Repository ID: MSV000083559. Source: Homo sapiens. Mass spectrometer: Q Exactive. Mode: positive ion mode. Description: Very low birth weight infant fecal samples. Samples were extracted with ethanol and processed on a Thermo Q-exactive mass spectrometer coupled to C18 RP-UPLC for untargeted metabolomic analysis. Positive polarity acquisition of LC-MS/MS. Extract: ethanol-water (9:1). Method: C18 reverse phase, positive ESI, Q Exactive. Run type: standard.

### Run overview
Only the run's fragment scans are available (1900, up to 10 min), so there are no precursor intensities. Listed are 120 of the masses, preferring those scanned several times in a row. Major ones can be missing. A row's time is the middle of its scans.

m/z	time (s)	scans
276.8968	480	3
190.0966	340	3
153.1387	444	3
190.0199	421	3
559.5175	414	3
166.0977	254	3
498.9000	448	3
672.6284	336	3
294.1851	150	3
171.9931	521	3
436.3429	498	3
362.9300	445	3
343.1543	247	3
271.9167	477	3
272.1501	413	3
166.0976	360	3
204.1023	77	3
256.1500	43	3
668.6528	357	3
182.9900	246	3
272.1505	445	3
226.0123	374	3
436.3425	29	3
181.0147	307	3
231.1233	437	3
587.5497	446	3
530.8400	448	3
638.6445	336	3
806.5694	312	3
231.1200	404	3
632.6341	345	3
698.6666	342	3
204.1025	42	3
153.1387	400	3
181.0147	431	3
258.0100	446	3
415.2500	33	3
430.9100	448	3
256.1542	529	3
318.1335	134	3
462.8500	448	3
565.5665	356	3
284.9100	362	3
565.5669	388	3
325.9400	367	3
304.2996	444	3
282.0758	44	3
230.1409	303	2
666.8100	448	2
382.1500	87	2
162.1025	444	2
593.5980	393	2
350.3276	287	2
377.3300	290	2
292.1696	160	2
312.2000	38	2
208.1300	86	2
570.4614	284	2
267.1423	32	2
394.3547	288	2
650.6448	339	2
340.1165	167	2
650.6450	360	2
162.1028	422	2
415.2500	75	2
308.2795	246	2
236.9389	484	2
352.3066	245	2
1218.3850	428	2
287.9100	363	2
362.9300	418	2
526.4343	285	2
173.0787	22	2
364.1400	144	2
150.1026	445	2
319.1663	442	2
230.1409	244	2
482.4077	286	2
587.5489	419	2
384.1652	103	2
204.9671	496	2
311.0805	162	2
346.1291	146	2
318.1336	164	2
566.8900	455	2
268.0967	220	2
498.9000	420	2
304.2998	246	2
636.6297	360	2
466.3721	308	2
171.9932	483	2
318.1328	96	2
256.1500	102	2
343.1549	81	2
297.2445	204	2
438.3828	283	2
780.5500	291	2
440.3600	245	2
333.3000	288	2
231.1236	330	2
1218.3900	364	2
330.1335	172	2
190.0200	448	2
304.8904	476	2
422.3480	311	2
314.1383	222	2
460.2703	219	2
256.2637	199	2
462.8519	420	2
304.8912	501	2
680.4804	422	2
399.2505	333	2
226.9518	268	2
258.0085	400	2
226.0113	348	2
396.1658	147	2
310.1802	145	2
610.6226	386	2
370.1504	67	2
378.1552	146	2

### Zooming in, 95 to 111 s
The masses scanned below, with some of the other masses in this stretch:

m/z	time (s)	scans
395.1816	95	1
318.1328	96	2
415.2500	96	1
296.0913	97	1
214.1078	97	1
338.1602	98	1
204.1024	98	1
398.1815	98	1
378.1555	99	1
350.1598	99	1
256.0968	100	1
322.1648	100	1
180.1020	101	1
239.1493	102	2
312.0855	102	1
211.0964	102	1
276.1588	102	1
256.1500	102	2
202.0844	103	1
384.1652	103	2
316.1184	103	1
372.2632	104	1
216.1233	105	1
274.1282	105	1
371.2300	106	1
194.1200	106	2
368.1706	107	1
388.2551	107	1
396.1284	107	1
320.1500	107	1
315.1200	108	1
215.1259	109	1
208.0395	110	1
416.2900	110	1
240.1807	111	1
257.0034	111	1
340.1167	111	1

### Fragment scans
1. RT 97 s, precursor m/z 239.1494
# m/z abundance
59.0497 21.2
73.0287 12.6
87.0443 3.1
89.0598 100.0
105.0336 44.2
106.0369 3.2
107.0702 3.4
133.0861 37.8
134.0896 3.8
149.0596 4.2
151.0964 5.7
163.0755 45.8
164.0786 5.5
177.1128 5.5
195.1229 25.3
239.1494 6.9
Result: Likely pentaethylene glycol, OCCOCCOCCOCCOCCO or a close isomer (C10H22O6, [M+H]+).
Assigned peaks: 59.0497: C3H7O+ | 73.0287: C3H5O2+ | 89.0598: C4H9O2+ | 105.0336: C7H5O+ | 133.0861: C6H13O3+ | 151.0964: C6H15O4+ (loss of C4H8O2) | 177.1128: C8H17O4+ (loss of C2H6O2) | 195.1229: C8H19O5+ (loss of C2H4O) | 239.1494: precursor
Possible structures for C10H22O6 [M+H]+ (probability): pentaethylene glycol, OCCOCCOCCOCCOCCO 0.46 | not listed 0.54

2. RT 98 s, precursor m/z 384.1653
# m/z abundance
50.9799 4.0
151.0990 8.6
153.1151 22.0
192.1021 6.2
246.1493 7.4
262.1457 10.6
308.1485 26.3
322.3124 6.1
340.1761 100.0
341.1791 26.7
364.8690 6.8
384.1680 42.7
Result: Ranked ion formulas (unconfirmed): C18H26NO8+, score 0.48. Losses from the precursor: CO2 to 340.1761.

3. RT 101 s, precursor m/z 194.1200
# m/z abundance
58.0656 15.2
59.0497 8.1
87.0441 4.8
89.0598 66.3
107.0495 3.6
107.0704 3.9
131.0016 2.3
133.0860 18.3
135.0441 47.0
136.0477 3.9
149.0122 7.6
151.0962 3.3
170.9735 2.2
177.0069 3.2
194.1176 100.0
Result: Likely formula C11H15NO2 ([M+H]+, ion C11H16NO2+).
Assigned peaks: 58.0656: C3H8N+ | 59.0497: C3H7O+ | 87.0441: C4H7O2+ | 107.0495: C7H7O+ (loss of C4H9NO) | 135.0441: C8H7O2+ (loss of C3H9N) | 194.1176: precursor

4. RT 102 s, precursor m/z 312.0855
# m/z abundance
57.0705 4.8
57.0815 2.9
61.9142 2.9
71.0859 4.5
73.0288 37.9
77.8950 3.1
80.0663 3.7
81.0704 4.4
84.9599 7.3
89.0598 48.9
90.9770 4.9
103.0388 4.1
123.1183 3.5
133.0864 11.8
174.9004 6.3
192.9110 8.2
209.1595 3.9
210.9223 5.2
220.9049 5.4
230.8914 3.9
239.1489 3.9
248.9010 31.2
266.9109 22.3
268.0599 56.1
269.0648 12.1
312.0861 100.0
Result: Best ion formula, uncertain: C12H19KNO6+. Another ion of the same compound would help confirm this.
Assigned peaks: 57.0705: C4H9+ | 71.0859: C5H11+ | 73.0288: C3H5O2+ | 81.0704: C6H9+ | 89.0598: C4H9O2+ | 103.0388: C4H7O3+ | 133.0864: C6H13O3+ | 268.0599: C10H15KNO5+ (loss of C2H4O) | 312.0861: precursor

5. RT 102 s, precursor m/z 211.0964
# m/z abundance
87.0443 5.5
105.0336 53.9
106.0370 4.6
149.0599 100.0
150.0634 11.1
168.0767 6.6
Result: Tentatively 2-(2-Hydroxyethoxy)ethyl benzoate, O=C(OCCOCCO)c1ccccc1 or a related isomer (C11H14O4, [M+H]+).
Assigned peaks: 87.0443: C4H7O2+ | 105.0336: C7H5O+ | 149.0599: C9H9O2+ (loss of C2H6O2)
Possible structures for C11H14O4 [M+H]+ (probability): 2-(2-Hydroxyethoxy)ethyl benzoate, O=C(OCCOCCO)c1ccccc1 0.44 | not listed 0.56

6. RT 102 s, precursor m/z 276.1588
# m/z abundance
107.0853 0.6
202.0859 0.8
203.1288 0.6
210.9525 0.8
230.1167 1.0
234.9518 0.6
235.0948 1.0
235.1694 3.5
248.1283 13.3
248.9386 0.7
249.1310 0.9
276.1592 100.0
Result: Best ion formula, uncertain: C16H22NO3+.
Assigned peaks: 107.0853: C8H11+ | 202.0859: C12H12NO2+ (loss of C4H10O) | 230.1167: C14H16NO2+ (loss of C2H6O) | 248.1283: C14H18NO3+ (loss of C2H4) | 276.1592: precursor

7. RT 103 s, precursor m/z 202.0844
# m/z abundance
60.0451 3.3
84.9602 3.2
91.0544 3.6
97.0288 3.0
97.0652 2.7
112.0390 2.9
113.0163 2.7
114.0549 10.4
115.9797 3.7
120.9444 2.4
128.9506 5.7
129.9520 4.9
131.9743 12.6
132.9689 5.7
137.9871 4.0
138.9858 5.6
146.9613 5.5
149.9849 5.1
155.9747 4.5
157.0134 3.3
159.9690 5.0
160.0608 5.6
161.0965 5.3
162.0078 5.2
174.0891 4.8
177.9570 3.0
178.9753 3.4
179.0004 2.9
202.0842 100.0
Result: The ion is C10H13NNaO2+. Another ion of the same compound would help confirm this.

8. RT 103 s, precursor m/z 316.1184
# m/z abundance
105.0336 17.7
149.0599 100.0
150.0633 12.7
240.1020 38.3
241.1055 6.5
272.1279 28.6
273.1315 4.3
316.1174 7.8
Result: Likely formula C17H17NO5 ([M+H]+, ion C17H18NO5+).
Assigned peaks: 105.0336: C7H5O+ | 149.0599: C9H9O2+ | 240.1020: C15H14NO2+ (loss of C2H4O3) | 272.1279: C16H18NO3+ (loss of CO2) | 316.1174: precursor

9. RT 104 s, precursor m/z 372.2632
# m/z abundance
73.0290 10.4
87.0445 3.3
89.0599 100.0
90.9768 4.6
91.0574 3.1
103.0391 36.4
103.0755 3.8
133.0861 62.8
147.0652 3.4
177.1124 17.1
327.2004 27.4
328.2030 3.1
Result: Likely formula C16H34O8 ([M+NH4]+, ion C16H38NO8+).
Assigned peaks: 73.0290: C3H5O2+ | 89.0599: C4H9O2+ | 103.0391: C4H7O3+ | 133.0861: C6H13O3+ | 177.1124: C8H17O4+ | 327.2004: C14H31O8+ (loss of C2H7N)

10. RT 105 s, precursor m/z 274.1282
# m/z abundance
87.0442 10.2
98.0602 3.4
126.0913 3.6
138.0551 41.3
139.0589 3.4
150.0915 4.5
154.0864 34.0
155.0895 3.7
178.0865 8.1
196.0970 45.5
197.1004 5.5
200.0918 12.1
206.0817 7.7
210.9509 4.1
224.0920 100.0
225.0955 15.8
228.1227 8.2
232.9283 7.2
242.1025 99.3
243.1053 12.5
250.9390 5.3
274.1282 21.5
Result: Likely formula C12H19NO6 ([M+H]+, ion C12H20NO6+).
Assigned peaks: 87.0442: C4H7O2+ | 138.0551: C7H8NO2+ | 150.0915: C9H12NO+ | 154.0864: C8H12NO2+ | 178.0865: C10H12NO2+ | 196.0970: C10H14NO3+ (loss of C2H6O3) | 200.0918: C9H14NO4+ (loss of C3H6O2) | 206.0817: C11H12NO3+ | 224.0920: C11H14NO4+ | 228.1227: C11H18NO4+ (loss of CH2O2) | 242.1025: C11H16NO5+ (loss of CH4O) | 274.1282: precursor

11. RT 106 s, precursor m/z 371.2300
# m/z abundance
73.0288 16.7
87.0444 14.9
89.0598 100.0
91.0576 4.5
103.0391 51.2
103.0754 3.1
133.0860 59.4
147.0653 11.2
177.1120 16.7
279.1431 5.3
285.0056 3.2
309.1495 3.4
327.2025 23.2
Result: Tentatively Octaethylene glycol, OCCOCCOCCOCCOCCOCCOCCOCCO (C16H34O9, [M+H]+).
Assigned peaks: 73.0288: C3H5O2+ | 87.0444: C4H7O2+ | 89.0598: C4H9O2+ | 103.0391: C4H7O3+ | 133.0860: C6H13O3+ | 147.0653: C6H11O4+ | 177.1120: C8H17O4+ | 327.2025: C14H31O8+ (loss of C2H4O)
Possible structures for C16H34O9 [M+H]+ (probability): Octaethylene glycol, OCCOCCOCCOCCOCCOCCOCCOCCO 0.63 | not listed 0.37

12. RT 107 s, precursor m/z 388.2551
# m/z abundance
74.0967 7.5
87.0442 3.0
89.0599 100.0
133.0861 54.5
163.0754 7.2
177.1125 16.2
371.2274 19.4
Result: [M+NH4]+ of C16H34O9, probably Octaethylene glycol, OCCOCCOCCOCCOCCOCCOCCOCCO.
Assigned peaks: 89.0599: C4H9O2+ from *CCOCCO | 133.0861: C6H13O3+ from *CCOCCOCCO | 163.0754: C10H11O2+ | 177.1125: C8H17O4+ from *CCOCCOCCOCCO | 371.2274: C16H35O9+ (loss of NH3)
Possible structures for C16H34O9 [M+NH4]+ (probability): Octaethylene glycol, OCCOCCOCCOCCOCCOCCOCCOCCO 0.90 | not listed 0.10

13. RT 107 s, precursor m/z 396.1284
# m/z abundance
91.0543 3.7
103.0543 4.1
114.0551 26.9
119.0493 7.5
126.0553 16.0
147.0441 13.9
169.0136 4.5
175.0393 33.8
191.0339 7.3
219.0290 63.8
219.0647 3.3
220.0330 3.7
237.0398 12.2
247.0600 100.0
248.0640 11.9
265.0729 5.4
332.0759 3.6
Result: Fragments with one fitting formula: 114.0551 C5H8NO2+.

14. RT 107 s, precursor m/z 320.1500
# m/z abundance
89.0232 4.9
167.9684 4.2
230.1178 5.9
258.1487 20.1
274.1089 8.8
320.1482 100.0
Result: Best ion formula, uncertain: C17H22NO5+.
Assigned peaks: 89.0232: C3H5O3+ | 230.1178: C14H16NO2+ (loss of C3H6O3) | 258.1487: C16H20NO2+ (loss of CH2O3) | 274.1089: C15H16NO4+ (loss of C2H6O) | 320.1482: precursor
Possible structures for C17H21NO5 [M+H]+ (probability): CCOC(=O)C1=C(C)NC(C)=C(C(=O)OCC)C1c1ccco1 0.37 | not listed 0.63

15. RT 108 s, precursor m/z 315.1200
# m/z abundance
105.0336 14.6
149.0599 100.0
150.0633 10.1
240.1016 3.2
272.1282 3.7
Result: Best ion formula, uncertain: C16H20NaO5+. Another ion of the same compound would help confirm this.
Assigned peaks: 105.0336: C7H5O+ | 149.0599: C9H9O2+

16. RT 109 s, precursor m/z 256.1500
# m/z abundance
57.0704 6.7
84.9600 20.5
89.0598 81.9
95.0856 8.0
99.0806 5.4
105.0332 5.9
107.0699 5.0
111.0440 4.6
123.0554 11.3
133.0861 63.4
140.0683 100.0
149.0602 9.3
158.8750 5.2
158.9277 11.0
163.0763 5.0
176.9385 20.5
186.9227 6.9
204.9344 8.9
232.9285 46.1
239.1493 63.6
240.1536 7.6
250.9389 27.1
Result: Fragments with one fitting formula: 107.0699 C4H11O3+, 89.0598 C4H9O2+, 57.0704 C4H9+. Often a marker: 89.0598 (polyethylene glycol unit); isomers are possible.

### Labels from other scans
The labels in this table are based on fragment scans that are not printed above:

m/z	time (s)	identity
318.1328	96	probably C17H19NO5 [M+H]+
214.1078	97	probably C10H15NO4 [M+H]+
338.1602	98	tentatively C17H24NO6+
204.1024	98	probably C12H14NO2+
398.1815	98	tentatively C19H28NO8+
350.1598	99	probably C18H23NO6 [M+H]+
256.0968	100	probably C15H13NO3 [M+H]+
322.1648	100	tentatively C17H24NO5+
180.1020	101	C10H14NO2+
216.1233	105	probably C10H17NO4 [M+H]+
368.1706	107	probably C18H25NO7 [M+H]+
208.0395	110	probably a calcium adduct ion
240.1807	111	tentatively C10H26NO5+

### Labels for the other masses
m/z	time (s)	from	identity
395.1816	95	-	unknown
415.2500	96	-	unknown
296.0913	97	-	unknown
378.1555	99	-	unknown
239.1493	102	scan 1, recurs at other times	likely pentaethylene glycol or an isomer, C10H22O6 [M+H]+, usually a lab contaminant (perhaps background, or a peak's tail)
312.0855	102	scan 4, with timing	probably [M+K]+ of the molecule that gives 274.1282 (C12H19NO6)
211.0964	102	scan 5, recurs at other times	tentatively 2-(2-Hydroxyethoxy)ethyl benzoate or an isomer, C11H14O4 [M+H]+, usually a lab contaminant (perhaps background, or a peak's tail)
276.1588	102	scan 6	tentatively C16H22NO3+
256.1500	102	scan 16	unknown
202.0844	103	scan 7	probably C10H13NNaO2+
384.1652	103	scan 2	unknown
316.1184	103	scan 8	probably C17H17NO5 [M+H]+
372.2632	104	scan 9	probably C16H34O8 [M+NH4]+
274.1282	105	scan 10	probably C12H19NO6 [M+H]+
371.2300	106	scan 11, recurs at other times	tentatively Octaethylene glycol, C16H34O9 [M+H]+, usually a lab contaminant (perhaps background, or a peak's tail)
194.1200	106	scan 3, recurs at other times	probably C11H15NO2 [M+H]+ (perhaps background, or a peak's tail)
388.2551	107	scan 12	likely Octaethylene glycol, C16H34O9 [M+NH4]+, usually a lab contaminant
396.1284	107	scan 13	unknown
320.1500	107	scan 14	tentatively C17H22NO5+
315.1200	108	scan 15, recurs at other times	tentatively C16H20NaO5+ (perhaps background, or a peak's tail)
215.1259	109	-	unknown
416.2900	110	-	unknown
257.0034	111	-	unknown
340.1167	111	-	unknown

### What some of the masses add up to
- At 105 s, 2 masses probably come from one molecule, C12H19NO6: 274.1282 [M+H]+ and 312.0855 [M+K]+.